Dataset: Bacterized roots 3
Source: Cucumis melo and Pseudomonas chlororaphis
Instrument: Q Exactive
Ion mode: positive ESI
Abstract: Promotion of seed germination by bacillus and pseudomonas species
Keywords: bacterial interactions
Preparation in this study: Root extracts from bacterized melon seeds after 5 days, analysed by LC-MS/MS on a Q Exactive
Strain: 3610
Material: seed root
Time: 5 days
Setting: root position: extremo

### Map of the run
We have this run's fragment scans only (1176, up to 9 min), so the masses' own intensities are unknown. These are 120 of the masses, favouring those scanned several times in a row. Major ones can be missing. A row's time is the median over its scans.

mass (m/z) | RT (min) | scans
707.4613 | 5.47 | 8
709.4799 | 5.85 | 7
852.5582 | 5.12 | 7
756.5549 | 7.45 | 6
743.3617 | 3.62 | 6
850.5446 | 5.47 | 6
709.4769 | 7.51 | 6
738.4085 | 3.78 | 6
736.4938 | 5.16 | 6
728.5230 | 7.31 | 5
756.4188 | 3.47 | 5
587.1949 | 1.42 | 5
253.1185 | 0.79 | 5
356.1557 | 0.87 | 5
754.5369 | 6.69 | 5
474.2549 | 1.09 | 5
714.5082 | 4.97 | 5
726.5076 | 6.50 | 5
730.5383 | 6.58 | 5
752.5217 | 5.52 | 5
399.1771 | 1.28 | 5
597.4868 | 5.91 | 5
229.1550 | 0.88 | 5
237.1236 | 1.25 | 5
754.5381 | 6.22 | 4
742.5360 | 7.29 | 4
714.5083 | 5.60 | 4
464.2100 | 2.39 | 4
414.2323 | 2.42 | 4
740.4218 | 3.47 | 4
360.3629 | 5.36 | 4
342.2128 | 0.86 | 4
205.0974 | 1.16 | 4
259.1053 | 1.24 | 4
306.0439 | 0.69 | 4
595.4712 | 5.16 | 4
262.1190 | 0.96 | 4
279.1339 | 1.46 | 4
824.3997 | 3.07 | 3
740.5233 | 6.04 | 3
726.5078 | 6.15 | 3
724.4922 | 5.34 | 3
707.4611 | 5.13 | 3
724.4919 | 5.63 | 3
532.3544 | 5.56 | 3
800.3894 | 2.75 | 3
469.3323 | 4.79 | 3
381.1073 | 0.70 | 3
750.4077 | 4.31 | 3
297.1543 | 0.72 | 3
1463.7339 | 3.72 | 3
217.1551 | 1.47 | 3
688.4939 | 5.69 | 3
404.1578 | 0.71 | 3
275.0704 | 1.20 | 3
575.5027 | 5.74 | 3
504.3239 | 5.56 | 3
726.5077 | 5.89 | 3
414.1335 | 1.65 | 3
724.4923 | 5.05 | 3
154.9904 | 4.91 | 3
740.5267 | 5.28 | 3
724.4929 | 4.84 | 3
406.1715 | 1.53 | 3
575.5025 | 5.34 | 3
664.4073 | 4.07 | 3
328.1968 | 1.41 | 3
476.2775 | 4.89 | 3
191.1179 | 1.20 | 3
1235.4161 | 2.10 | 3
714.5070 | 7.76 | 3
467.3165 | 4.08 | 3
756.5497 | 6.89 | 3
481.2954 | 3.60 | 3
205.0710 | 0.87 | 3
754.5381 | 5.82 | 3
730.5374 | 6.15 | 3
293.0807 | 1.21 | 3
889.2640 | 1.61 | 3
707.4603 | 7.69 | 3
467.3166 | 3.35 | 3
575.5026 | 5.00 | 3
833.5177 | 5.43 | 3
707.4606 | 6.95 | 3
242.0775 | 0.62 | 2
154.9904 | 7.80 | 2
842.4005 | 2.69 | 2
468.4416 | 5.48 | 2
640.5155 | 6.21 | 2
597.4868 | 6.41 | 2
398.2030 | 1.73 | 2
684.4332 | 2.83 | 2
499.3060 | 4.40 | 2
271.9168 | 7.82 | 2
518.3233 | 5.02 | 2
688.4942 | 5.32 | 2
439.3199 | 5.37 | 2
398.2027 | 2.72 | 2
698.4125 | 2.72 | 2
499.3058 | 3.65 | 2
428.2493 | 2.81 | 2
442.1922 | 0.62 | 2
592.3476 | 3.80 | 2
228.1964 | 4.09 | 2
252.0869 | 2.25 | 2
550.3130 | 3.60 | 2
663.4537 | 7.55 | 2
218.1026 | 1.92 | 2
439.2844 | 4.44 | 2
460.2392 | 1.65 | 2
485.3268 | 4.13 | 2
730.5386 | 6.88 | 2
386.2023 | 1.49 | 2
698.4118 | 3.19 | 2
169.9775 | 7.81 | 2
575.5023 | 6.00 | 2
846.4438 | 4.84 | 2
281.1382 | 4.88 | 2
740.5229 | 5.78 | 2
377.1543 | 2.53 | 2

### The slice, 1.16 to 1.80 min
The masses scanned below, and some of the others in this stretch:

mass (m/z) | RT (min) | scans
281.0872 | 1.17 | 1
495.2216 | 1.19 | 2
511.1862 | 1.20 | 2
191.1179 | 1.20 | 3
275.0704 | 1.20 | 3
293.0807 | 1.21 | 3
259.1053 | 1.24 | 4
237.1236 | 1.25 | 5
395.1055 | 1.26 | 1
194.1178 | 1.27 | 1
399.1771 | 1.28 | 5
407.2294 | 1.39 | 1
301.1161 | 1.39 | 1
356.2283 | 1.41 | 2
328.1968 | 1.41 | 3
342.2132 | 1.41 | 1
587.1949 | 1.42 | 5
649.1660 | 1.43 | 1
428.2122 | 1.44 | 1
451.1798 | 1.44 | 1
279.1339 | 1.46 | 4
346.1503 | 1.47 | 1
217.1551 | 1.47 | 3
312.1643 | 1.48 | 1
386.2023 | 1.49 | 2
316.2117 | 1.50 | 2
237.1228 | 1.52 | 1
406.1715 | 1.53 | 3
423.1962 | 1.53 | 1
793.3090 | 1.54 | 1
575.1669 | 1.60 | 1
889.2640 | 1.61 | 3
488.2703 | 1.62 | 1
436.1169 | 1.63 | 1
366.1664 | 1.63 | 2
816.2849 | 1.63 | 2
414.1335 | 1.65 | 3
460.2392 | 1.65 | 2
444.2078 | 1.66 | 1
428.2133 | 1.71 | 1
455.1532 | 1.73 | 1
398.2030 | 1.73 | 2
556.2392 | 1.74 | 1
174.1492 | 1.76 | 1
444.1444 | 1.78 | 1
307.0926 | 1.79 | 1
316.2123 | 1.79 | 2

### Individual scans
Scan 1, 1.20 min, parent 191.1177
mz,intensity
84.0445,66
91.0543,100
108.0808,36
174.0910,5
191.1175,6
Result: Ion C11H15N2O+, likely [M+H]+ of C11H14N2O; structure open.
Peak assignments: m/z 84.0445 C4H6NO+ (loss of C7H9N); m/z 91.0543 C7H7+ (loss of C4H8N2O); m/z 108.0808 C7H10N+ (loss of C4H5NO); m/z 174.0910 C11H12NO+ (loss of NH3); m/z 191.1175 C11H15N2O+ precursor

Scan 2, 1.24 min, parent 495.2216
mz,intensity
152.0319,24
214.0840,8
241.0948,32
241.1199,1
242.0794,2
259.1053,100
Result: Ion formula C24H32N4NaO6+; adduct and structure open. Class: Carboxylic acids and derivatives.
Peak assignments: m/z 152.0319 C5H7NNaO3+; m/z 214.0840 C11H13NNaO2+; m/z 241.0948 C12H14N2NaO2+; m/z 259.1053 C12H16N2NaO3+

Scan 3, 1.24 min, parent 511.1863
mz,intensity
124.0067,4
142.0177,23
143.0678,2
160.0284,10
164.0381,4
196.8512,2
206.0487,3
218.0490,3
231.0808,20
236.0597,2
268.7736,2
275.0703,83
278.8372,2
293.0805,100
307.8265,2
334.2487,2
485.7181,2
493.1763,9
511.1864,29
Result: Formula candidates: C28H32O7P+ 0.53. Assuming C28H32O7P+: assigned product ions: 493.1763 C28H30O6P+, 293.0805 C18H13O4+, 275.0703 C18H11O3+, 231.0808 C17H11O+.

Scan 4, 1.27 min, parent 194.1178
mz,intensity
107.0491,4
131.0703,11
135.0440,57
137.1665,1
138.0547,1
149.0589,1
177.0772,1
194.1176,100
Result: Ion formula C11H16NO2+; adduct and structure open.
Peak assignments: m/z 107.0491 C7H7O+ (loss of C4H9NO); m/z 135.0440 C8H7O2+ (loss of C3H9N); m/z 194.1176 C11H16NO2+ precursor

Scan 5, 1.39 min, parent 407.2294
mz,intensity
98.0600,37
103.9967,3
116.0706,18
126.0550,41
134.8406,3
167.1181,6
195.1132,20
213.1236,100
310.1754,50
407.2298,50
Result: Ion C20H31N4O5+, likely [M+H]+ of C20H30N4O5; structure open.
Structure candidates for C20H30N4O5 [M+H]+, most likely first: O=C(O)C1CCCN1C(=O)C1CCCN1C(=O)C1CCCN1C(=O)C1CCCN1 (in silico) 22%; O=C(OC(=O)C1CCCN1C(=O)C1CCCN1)C1CCCN1C(=O)C1CCCN1 4%; other 74%
Peak assignments: m/z 98.0600 C5H8NO+; m/z 116.0706 C5H10NO2+; m/z 126.0550 C6H8NO2+; m/z 167.1181 C9H15N2O+; m/z 195.1132 C10H15N2O2+; m/z 213.1236 C10H17N2O3+ (loss of C10H14N2O2); m/z 310.1754 C15H24N3O4+ (loss of C5H7NO); m/z 407.2298 C20H31N4O5+ precursor

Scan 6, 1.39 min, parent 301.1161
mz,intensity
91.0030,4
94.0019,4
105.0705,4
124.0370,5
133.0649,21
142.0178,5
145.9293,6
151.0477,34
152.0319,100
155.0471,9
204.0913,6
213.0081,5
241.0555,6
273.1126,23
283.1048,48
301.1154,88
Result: Ion C14H18N2NaO4+, likely [M+Na]+ of C14H18N2O4; structure open. Class: Carboxylic acids and derivatives.
Structure candidates for C14H18N2O4 [M+Na]+, most likely first: NC(=O)CCC(NCC=Cc1ccc(O)cc1)C(=O)O (in silico) 9%; NC(CCC(=O)NC1c2ccccc2CC1O)C(=O)O (in silico) 4%; other 87%
Peak assignments: m/z 91.0030 C2H3O4+; m/z 124.0370 C4H7NNaO2+ (loss of C10H11NO2); m/z 133.0649 C9H9O+ (loss of C5H9N2NaO3); m/z 151.0477 C5H8N2NaO2+ (loss of C9H10O2); m/z 152.0319 C5H7NNaO3+ (loss of C9H11NO); m/z 155.0471 C9H8NaO+ (loss of C5H10N2O3); m/z 283.1048 C14H16N2NaO3+ (loss of H2O); m/z 301.1154 C14H18N2NaO4+ precursor

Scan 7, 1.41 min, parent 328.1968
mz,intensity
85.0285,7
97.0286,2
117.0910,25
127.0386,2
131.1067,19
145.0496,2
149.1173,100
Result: Ion C13H30NO8+, likely [M+NH4]+ of C13H26O8; structure open.
Peak assignments: m/z 85.0285 C4H5O2+; m/z 117.0910 C6H13O2+; m/z 131.1067 C7H15O2+ (loss of C6H15NO6); m/z 149.1173 C7H17O3+ (loss of C6H13NO5)

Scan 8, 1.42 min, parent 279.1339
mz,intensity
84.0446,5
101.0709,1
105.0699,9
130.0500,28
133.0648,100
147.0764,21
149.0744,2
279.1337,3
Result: Appears at about the same time as scan 6, and the two masses fit one molecule, C14H18N2O4, as [M+Na]+ there and [M+H]+ here. That would make the ion C14H19N2O4+.
Structure candidates for C14H18N2O4 [M+H]+, most likely first: NC(=O)CCC(NCC=Cc1ccc(O)cc1)C(=O)O (in silico) 8%; NC(CCC(=O)NC1CCOc2ccccc21)C(=O)O (in silico) 5%; other 87%
Peak assignments: m/z 84.0446 C4H6NO+ (loss of C10H13NO3); m/z 105.0699 C8H9+ (loss of C6H10N2O4); m/z 130.0500 C5H8NO3+ (loss of C9H11NO); m/z 133.0648 C9H9O+ (loss of C5H10N2O3); m/z 147.0764 C5H11N2O3+ (loss of C9H8O); m/z 279.1337 C14H19N2O4+ precursor

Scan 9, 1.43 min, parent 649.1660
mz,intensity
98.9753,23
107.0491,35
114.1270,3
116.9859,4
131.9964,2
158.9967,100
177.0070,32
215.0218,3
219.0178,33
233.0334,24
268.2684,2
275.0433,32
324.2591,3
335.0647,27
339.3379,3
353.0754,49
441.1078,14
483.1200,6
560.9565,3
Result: Formula candidates: C23H39O17P2+ 0.48. Small ions: 107.0491 C7H7O+.

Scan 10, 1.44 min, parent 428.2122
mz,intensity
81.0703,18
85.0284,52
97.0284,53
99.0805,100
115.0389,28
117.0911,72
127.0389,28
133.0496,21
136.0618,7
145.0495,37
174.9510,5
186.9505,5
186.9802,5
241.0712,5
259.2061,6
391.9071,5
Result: Ion C17H34NO11+, likely [M+NH4]+ of C17H30O11; structure open. A better scan would help confirm this.
Peak assignments: m/z 81.0703 C6H9+; m/z 85.0284 C4H5O2+; m/z 97.0284 C5H5O2+; m/z 99.0805 C6H11O+; m/z 115.0389 C5H7O3+; m/z 117.0911 C6H13O2+; m/z 127.0389 C6H7O3+; m/z 133.0496 C5H9O4+; m/z 145.0495 C6H9O4+

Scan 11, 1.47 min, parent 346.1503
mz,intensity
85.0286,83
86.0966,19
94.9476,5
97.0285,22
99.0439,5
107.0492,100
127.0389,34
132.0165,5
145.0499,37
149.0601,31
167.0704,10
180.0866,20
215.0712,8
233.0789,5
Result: Ion formula C15H24NO8+; adduct and structure open. Class: Organooxygen compounds.
Peak assignments: m/z 85.0286 C4H5O2+; m/z 97.0285 C5H5O2+; m/z 99.0439 C5H7O2+; m/z 107.0492 C7H7O+; m/z 127.0389 C6H7O3+; m/z 145.0499 C6H9O4+; m/z 149.0601 C9H9O2+ (loss of C6H15NO6); m/z 167.0704 C9H11O3+ (loss of C6H13NO5); m/z 180.0866 C6H14NO5+ (loss of C9H10O3); m/z 215.0712 C13H11O3+

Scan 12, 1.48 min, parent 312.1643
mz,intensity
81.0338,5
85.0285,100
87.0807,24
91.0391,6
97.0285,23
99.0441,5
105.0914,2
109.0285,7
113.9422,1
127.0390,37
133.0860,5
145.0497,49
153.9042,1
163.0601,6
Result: Ion C12H26NO8+, likely [M+NH4]+ of C12H22O8; structure open.
Peak assignments: m/z 81.0338 C5H5O+; m/z 85.0285 C4H5O2+; m/z 87.0807 C5H11O+; m/z 91.0391 C3H7O3+; m/z 97.0285 C5H5O2+; m/z 99.0441 C5H7O2+; m/z 109.0285 C6H5O2+; m/z 127.0390 C6H7O3+; m/z 133.0860 C6H13O3+ (loss of C6H13NO5); m/z 145.0497 C6H9O4+; m/z 163.0601 C6H11O5+ (loss of C6H15NO3)

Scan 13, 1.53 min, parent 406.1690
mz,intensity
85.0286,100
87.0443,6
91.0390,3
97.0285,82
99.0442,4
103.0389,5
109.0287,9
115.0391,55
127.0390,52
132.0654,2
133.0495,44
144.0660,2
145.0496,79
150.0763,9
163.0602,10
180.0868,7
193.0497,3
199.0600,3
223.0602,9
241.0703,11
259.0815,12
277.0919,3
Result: Ion C17H28NO10+, likely [M+NH4]+ of C17H24O10; structure open.
Structure candidates for C17H24O10 [M+NH4]+, most likely first: OC1COC(OCC2OC(Oc3ccccc3)C(O)C(O)C2O)C(O)C1O 43%; OCC1OC(OCC2OC(Oc3ccccc3)C(O)C(O)C2O)C(O)C1O 22%; OCC1(O)COC(OCC2OC(Oc3ccccc3)C(O)C(O)C2O)C1O 4%; other 31%
Peak assignments: m/z 85.0286 C4H5O2+; m/z 87.0443 C4H7O2+; m/z 97.0285 C5H5O2+; m/z 103.0389 C4H7O3+; m/z 109.0287 C6H5O2+; m/z 115.0391 C5H7O3+; m/z 127.0390 C6H7O3+; m/z 133.0495 C5H9O4+; m/z 145.0496 C6H9O4+; m/z 150.0763 C5H12NO4+; m/z 163.0602 C6H11O5+; m/z 180.0868 C6H14NO5+; m/z 223.0602 C11H11O5+; m/z 241.0703 C11H13O6+ (loss of C6H15NO4); m/z 259.0815 C11H15O7+ (loss of C6H13NO3)

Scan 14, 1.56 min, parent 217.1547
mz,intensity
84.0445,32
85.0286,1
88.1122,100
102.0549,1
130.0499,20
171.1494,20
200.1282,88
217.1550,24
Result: Ion C10H21N2O3+, likely [M+H]+ of C10H20N2O3; structure open. Class: Carboxylic acids and derivatives.
Structure candidates for C10H20N2O3 [M+H]+, most likely first: 2-amino-5-oxo-5-(pentylamino)pentanoic acid, CCCCCNC(=O)CCC(N)C(=O)O 17%; CC(C)CCNC(=O)CCC(N)C(=O)O (in silico) 8%; 2-amino-5-(2-methylbutylamino)-5-oxopentanoic acid, CCC(C)CNC(=O)CCC(N)C(=O)O (in silico) 5%; other 70%
Peak assignments: m/z 84.0445 C4H6NO+ (loss of C6H15NO2); m/z 88.1122 C5H14N+ (loss of C5H7NO3); m/z 130.0499 C5H8NO3+ (loss of C5H13N); m/z 171.1494 C9H19N2O+ (loss of CH2O2); m/z 200.1282 C10H18NO3+ (loss of NH3); m/z 217.1550 C10H21N2O3+ precursor

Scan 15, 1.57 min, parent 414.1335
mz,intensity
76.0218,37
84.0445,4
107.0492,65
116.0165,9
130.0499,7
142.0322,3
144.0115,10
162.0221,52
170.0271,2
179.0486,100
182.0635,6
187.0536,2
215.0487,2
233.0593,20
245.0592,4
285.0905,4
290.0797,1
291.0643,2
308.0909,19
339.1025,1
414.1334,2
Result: Ion formula C17H24N3O7S+; adduct and structure open. Class: Carboxylic acids and derivatives.
Peak assignments: m/z 76.0218 C2H6NS+; m/z 107.0492 C7H7O+; m/z 116.0165 C4H6NOS+; m/z 130.0499 C5H8NO3+; m/z 144.0115 C5H6NO2S+; m/z 162.0221 C5H8NO3S+; m/z 182.0635 C9H12NOS+; m/z 308.0909 C10H18N3O6S+ (loss of C7H6O); m/z 414.1334 C17H24N3O7S+ precursor

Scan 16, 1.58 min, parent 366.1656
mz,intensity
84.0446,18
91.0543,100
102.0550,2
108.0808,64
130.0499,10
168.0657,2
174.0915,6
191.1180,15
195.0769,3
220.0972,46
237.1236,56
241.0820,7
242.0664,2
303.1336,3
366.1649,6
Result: Ion C17H24N3O6+, likely [M+H]+ of C17H23N3O6; structure open. Class: Carboxylic acids and derivatives.
Structure candidates for C17H23N3O6 [M+H]+, most likely first: NC(CCC(=O)NC(CCC(=O)NCc1ccccc1)C(=O)O)C(=O)O (in silico) 23%; other 77%
Peak assignments: m/z 84.0446 C4H6NO+; m/z 91.0543 C7H7+; m/z 108.0808 C7H10N+; m/z 130.0499 C5H8NO3+; m/z 174.0915 C11H12NO+ (loss of C6H12N2O5); m/z 191.1180 C11H15N2O+ (loss of C6H9NO5); m/z 220.0972 C12H14NO3+ (loss of C5H10N2O3); m/z 237.1236 C12H17N2O3+ (loss of C5H7NO3); m/z 241.0820 C10H13N2O5+ (loss of C7H11NO); m/z 366.1649 C17H24N3O6+ precursor

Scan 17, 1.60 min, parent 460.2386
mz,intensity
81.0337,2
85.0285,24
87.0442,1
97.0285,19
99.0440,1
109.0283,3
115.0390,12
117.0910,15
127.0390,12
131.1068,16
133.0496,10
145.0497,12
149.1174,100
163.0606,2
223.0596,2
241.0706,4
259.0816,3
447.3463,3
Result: Ion C18H38NO12+, likely [M+NH4]+ of C18H34O12; structure open.
Peak assignments: m/z 85.0285 C4H5O2+; m/z 97.0285 C5H5O2+; m/z 115.0390 C5H7O3+; m/z 117.0910 C6H13O2+; m/z 127.0390 C6H7O3+; m/z 131.1068 C7H15O2+; m/z 133.0496 C5H9O4+; m/z 145.0497 C6H9O4+; m/z 149.1174 C7H17O3+

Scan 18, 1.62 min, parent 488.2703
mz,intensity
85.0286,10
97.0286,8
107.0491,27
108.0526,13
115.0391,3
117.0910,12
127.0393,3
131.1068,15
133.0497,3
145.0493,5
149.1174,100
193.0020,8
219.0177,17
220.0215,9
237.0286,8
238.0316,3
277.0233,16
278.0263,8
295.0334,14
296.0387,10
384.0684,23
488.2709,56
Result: Ion formula C20H42NO12+; adduct and structure open.
Peak assignments: m/z 85.0286 C4H5O2+; m/z 97.0286 C5H5O2+; m/z 107.0491 C7H7O+; m/z 117.0910 C6H13O2+; m/z 131.1068 C7H15O2+; m/z 145.0493 C6H9O4+; m/z 149.1174 C7H17O3+; m/z 488.2709 C20H42NO12+ precursor

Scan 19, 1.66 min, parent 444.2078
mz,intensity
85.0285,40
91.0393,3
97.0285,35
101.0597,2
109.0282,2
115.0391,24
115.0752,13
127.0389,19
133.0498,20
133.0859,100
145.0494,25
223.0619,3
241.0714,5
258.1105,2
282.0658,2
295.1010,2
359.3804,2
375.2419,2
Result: Ion C17H34NO12+, likely [M+NH4]+ of C17H30O12; structure open. Class: Fatty Acyls.
Peak assignments: m/z 85.0285 C4H5O2+; m/z 97.0285 C5H5O2+; m/z 115.0391 C5H7O3+; m/z 115.0752 C6H11O2+; m/z 127.0389 C6H7O3+; m/z 133.0498 C5H9O4+; m/z 133.0859 C6H13O3+; m/z 145.0494 C6H9O4+; m/z 241.0714 C11H13O6+

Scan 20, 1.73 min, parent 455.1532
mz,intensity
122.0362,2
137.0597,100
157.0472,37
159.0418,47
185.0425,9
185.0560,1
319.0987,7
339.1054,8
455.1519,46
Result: Ion C19H28NaO11+, likely [M+Na]+ of C19H28O11; structure open.
Peak assignments: m/z 137.0597 C8H9O2+; m/z 157.0472 C5H10NaO4+; m/z 159.0418 C8H8NaO2+; m/z 185.0425 C6H10NaO5+; m/z 319.0987 C11H20NaO9+ (loss of C8H8O2); m/z 339.1054 C14H20NaO8+ (loss of C5H8O3); m/z 455.1519 C19H28NaO11+ precursor

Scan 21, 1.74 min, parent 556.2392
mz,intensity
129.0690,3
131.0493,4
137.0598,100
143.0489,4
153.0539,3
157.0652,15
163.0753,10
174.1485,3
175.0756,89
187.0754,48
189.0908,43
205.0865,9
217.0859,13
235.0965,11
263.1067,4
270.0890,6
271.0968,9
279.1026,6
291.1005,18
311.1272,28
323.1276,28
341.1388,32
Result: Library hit: COc1cc(C(O)C2COC(c3ccc(OC4OC(CO)C(O)C(O)C4O)c(OC)c3)C2CO)ccc1O; C26H34O12; [M+NH4]+. A positional isomer or stereoisomer could give the same spectrum. Belongs to Lignans, neolignans and related compounds > Lignan glycosides.
Peak assignments: m/z 137.0598 C8H9O2+; m/z 153.0539 C8H9O3+; m/z 157.0652 C11H9O+; m/z 163.0753 C10H11O2+; m/z 175.0756 C11H11O2+; m/z 187.0754 C12H11O2+; m/z 189.0908 C12H13O2+; m/z 205.0865 C12H13O3+; m/z 217.0859 C13H13O3+; m/z 271.0968 C16H15O4+; m/z 279.1026 C18H15O3+; m/z 291.1005 C19H15O3+

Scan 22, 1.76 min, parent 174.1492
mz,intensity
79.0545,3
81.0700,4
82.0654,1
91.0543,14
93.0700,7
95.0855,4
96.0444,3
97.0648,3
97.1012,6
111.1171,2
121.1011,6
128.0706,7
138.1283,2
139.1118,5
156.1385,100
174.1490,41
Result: [M+H]+ of C9H19NO2; best candidate, uncertain: 9-aminononanoic acid, NCCCCCCCCC(=O)O.
Structure candidates for C9H19NO2 [M+H]+, most likely first: 9-aminononanoic acid, NCCCCCCCCC(=O)O 64%; other 36%
Peak assignments: m/z 81.0700 C6H9+; m/z 91.0543 C7H7+; m/z 93.0700 C7H9+; m/z 97.1012 C7H13+ (loss of C2H7NO2); m/z 121.1011 C9H13+ (loss of 2 H2O + NH3); m/z 139.1118 C9H15O+ (loss of H2O + NH3); m/z 156.1385 C9H18NO+ (loss of H2O); m/z 174.1490 C9H20NO2+ precursor

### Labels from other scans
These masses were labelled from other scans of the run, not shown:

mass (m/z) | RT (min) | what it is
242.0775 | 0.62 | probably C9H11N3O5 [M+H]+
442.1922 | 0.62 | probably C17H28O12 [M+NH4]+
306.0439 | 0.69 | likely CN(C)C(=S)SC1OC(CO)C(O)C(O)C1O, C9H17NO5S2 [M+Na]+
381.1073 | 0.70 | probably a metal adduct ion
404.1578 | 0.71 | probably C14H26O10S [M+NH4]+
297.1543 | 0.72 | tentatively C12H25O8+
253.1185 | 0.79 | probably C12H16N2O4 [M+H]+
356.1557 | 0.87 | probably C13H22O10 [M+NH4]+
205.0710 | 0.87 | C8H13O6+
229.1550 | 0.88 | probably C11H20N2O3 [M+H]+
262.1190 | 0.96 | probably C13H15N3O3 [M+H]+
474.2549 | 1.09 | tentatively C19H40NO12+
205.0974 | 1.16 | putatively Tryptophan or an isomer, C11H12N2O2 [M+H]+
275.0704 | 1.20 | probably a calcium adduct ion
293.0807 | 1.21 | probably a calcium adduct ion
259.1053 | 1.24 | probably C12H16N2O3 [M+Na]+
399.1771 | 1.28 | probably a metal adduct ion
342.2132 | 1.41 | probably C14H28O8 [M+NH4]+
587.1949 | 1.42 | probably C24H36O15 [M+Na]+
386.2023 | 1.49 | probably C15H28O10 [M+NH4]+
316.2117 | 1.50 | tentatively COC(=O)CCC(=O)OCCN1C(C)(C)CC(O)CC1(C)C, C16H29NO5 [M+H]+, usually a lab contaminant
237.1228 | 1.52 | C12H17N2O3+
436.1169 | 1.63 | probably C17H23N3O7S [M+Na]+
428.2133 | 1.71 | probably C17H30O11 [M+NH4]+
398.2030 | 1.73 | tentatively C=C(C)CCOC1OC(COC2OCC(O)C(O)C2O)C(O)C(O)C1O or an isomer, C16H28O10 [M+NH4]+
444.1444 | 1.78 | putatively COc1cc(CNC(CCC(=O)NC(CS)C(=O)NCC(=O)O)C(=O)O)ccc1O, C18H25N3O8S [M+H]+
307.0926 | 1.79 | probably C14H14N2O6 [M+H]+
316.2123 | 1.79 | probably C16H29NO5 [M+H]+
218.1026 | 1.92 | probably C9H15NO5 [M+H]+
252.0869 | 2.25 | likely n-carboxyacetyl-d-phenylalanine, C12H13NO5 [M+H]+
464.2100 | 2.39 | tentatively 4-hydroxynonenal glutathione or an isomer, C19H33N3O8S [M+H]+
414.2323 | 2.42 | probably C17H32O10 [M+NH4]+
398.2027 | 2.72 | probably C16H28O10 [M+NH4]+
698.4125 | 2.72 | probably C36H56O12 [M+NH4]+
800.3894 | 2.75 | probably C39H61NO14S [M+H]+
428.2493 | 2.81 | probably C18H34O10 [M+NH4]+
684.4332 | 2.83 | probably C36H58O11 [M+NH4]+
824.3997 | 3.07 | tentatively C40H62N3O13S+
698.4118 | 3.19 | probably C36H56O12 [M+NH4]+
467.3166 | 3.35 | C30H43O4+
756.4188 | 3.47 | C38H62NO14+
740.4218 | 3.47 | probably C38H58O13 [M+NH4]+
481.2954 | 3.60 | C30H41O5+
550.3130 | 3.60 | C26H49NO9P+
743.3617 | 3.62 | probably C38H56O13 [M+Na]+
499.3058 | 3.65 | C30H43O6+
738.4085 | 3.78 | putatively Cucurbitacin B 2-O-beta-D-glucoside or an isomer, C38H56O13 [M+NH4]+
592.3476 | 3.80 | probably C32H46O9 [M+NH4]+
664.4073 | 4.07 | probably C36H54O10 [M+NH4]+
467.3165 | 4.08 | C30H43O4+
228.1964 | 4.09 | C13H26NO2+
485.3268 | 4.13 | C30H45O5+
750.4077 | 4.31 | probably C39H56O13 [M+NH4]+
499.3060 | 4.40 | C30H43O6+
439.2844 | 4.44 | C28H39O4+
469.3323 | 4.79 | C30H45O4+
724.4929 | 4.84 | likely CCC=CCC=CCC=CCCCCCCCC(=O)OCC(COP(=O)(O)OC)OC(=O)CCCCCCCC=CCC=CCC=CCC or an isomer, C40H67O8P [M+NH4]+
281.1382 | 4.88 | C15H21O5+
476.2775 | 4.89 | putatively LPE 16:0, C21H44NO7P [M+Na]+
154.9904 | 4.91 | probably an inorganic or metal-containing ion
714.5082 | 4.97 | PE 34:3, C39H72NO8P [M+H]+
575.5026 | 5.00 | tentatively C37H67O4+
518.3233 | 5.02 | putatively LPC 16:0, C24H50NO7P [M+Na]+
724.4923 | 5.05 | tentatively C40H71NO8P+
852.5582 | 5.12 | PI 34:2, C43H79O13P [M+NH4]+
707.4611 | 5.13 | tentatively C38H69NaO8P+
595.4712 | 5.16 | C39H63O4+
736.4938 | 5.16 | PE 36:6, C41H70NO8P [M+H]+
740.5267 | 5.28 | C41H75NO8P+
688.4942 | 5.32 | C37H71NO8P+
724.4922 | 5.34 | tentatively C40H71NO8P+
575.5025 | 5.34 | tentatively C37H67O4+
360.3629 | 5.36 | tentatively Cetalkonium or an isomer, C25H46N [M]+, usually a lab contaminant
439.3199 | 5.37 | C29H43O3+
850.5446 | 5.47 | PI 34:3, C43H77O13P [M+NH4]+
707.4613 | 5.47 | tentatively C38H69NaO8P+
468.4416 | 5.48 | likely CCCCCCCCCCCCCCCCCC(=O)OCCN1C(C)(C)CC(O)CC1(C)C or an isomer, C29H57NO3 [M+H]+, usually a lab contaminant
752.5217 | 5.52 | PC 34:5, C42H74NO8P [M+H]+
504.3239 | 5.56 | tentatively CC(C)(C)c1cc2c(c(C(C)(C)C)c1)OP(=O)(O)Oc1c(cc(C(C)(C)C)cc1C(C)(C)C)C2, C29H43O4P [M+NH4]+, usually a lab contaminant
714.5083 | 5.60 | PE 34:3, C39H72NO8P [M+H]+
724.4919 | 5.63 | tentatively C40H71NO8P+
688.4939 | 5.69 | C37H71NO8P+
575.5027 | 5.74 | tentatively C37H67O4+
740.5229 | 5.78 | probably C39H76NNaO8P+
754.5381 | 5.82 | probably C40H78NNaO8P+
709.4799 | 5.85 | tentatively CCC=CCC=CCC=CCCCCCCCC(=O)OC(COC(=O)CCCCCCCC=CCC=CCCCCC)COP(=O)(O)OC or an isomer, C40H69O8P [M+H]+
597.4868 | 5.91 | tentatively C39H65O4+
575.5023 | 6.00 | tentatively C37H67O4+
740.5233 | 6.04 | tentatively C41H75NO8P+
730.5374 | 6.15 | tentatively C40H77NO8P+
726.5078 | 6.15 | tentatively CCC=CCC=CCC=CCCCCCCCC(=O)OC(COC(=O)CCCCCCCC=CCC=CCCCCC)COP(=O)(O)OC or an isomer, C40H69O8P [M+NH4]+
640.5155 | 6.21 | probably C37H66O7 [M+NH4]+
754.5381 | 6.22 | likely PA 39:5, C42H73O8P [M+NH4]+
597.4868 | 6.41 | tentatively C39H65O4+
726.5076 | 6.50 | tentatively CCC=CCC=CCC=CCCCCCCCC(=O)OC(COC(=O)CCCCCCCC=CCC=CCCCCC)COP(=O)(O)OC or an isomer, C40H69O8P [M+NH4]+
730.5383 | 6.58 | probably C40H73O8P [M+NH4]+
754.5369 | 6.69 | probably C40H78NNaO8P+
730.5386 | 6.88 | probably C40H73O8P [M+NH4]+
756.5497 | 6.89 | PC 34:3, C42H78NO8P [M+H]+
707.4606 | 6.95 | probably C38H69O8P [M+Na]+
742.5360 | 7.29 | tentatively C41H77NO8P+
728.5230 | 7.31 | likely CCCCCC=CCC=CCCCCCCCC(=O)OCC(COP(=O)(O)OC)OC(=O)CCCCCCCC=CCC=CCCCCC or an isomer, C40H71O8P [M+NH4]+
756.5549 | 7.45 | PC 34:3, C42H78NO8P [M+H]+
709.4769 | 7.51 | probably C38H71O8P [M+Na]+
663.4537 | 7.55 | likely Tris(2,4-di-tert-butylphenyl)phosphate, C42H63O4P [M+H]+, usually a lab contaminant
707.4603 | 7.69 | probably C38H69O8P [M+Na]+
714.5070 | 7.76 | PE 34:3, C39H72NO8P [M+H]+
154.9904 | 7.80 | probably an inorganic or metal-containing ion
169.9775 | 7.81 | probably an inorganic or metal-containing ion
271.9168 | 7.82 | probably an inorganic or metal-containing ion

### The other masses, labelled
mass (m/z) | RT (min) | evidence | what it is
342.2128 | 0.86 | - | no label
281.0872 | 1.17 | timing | probably [M+2Na-H]+ of the molecule that gives 259.1053 (C12H16N2O3)
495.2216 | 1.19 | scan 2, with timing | probably [2M+Na]+ of the molecule that gives 259.1053 (C12H16N2O3)
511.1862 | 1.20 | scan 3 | no label
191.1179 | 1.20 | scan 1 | probably C11H14N2O [M+H]+
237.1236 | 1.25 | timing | probably [M+H]+ of the molecule that gives 259.1053 (C12H16N2O3)
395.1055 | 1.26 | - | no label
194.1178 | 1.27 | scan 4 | C11H16NO2+
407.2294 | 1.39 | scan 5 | probably C20H30N4O5 [M+H]+
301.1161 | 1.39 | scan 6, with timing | probably [M+Na]+ of the molecule that gives 279.1339 (C14H18N2O4)
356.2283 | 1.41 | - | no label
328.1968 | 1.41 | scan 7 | probably C13H26O8 [M+NH4]+
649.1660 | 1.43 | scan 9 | no label
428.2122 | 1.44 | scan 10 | probably C17H30O11 [M+NH4]+
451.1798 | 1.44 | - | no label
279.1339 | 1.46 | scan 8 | probably C14H18N2O4 [M+H]+
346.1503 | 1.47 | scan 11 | C15H24NO8+
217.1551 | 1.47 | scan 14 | probably C10H20N2O3 [M+H]+
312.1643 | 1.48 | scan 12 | probably C12H22O8 [M+NH4]+
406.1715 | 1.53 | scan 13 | probably C17H24O10 [M+NH4]+
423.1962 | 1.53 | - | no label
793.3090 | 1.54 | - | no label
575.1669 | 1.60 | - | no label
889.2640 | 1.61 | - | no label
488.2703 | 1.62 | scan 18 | C20H42NO12+
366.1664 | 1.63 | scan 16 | probably C17H23N3O6 [M+H]+
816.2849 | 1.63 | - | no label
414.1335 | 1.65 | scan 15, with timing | probably [M+H]+ of the molecule that gives 436.1169 (C17H23N3O7S)
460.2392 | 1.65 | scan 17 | probably C18H34O12 [M+NH4]+
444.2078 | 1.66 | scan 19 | probably C17H30O12 [M+NH4]+
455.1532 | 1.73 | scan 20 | probably C19H28O11 [M+Na]+
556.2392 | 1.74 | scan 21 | putatively COc1cc(C(O)C2COC(c3ccc(OC4OC(CO)C(O)C(O)C4O)c(OC)c3)C2CO)ccc1O or an isomer, C26H34O12 [M+NH4]+
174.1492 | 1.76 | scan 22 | tentatively 9-aminononanoic acid, C9H19NO2 [M+H]+
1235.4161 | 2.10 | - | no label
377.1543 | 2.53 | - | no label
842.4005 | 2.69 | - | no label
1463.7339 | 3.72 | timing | probably [2M+Na]+ of the molecule that gives 738.4085 (putatively Cucurbitacin B 2-O-beta-D-glucoside or an isomer)
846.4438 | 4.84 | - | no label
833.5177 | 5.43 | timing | probably [M+H]+ of the molecule that gives 850.5446 (PI 34:3)
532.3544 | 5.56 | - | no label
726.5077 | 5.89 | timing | probably [M+NH4]+ of the molecule that gives 709.4799 (C40H69O8P)

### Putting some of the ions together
- At 1.24 min, 4 masses probably come from one molecule, C12H16N2O3: 259.1053 [M+Na]+, 237.1236 [M+H]+, 281.0872 [M+2Na-H]+ and 495.2216 [2M+Na]+.
- At 1.46 min, 2 masses probably come from one molecule, C14H18N2O4: 279.1339 [M+H]+ and 301.1161 [M+Na]+.
- At 1.63 min, 2 masses probably come from one molecule, C17H23N3O7S: 436.1169 [M+Na]+ and 414.1335 [M+H]+.
- At 3.78 min, 2 masses probably come from one molecule, putatively Cucurbitacin B 2-O-beta-D-glucoside or an isomer (C38H56O13): 738.4085 [M+NH4]+ and 1463.7339 [2M+Na]+.
- At 5.47 min, 2 masses probably come from one molecule, PI 34:3 (C43H77O13P): 850.5446 [M+NH4]+ and 833.5177 [M+H]+.
- At 5.85 min, 2 masses probably come from one molecule, tentatively CCC=CCC=CCC=CCCCCCCCC(=O)OC(COC(=O)CCCCCCCC=CCC=CCCCCC)COP(=O)(O)OC or an isomer (C40H69O8P): 709.4799 [M+H]+ and 726.5077 [M+NH4]+.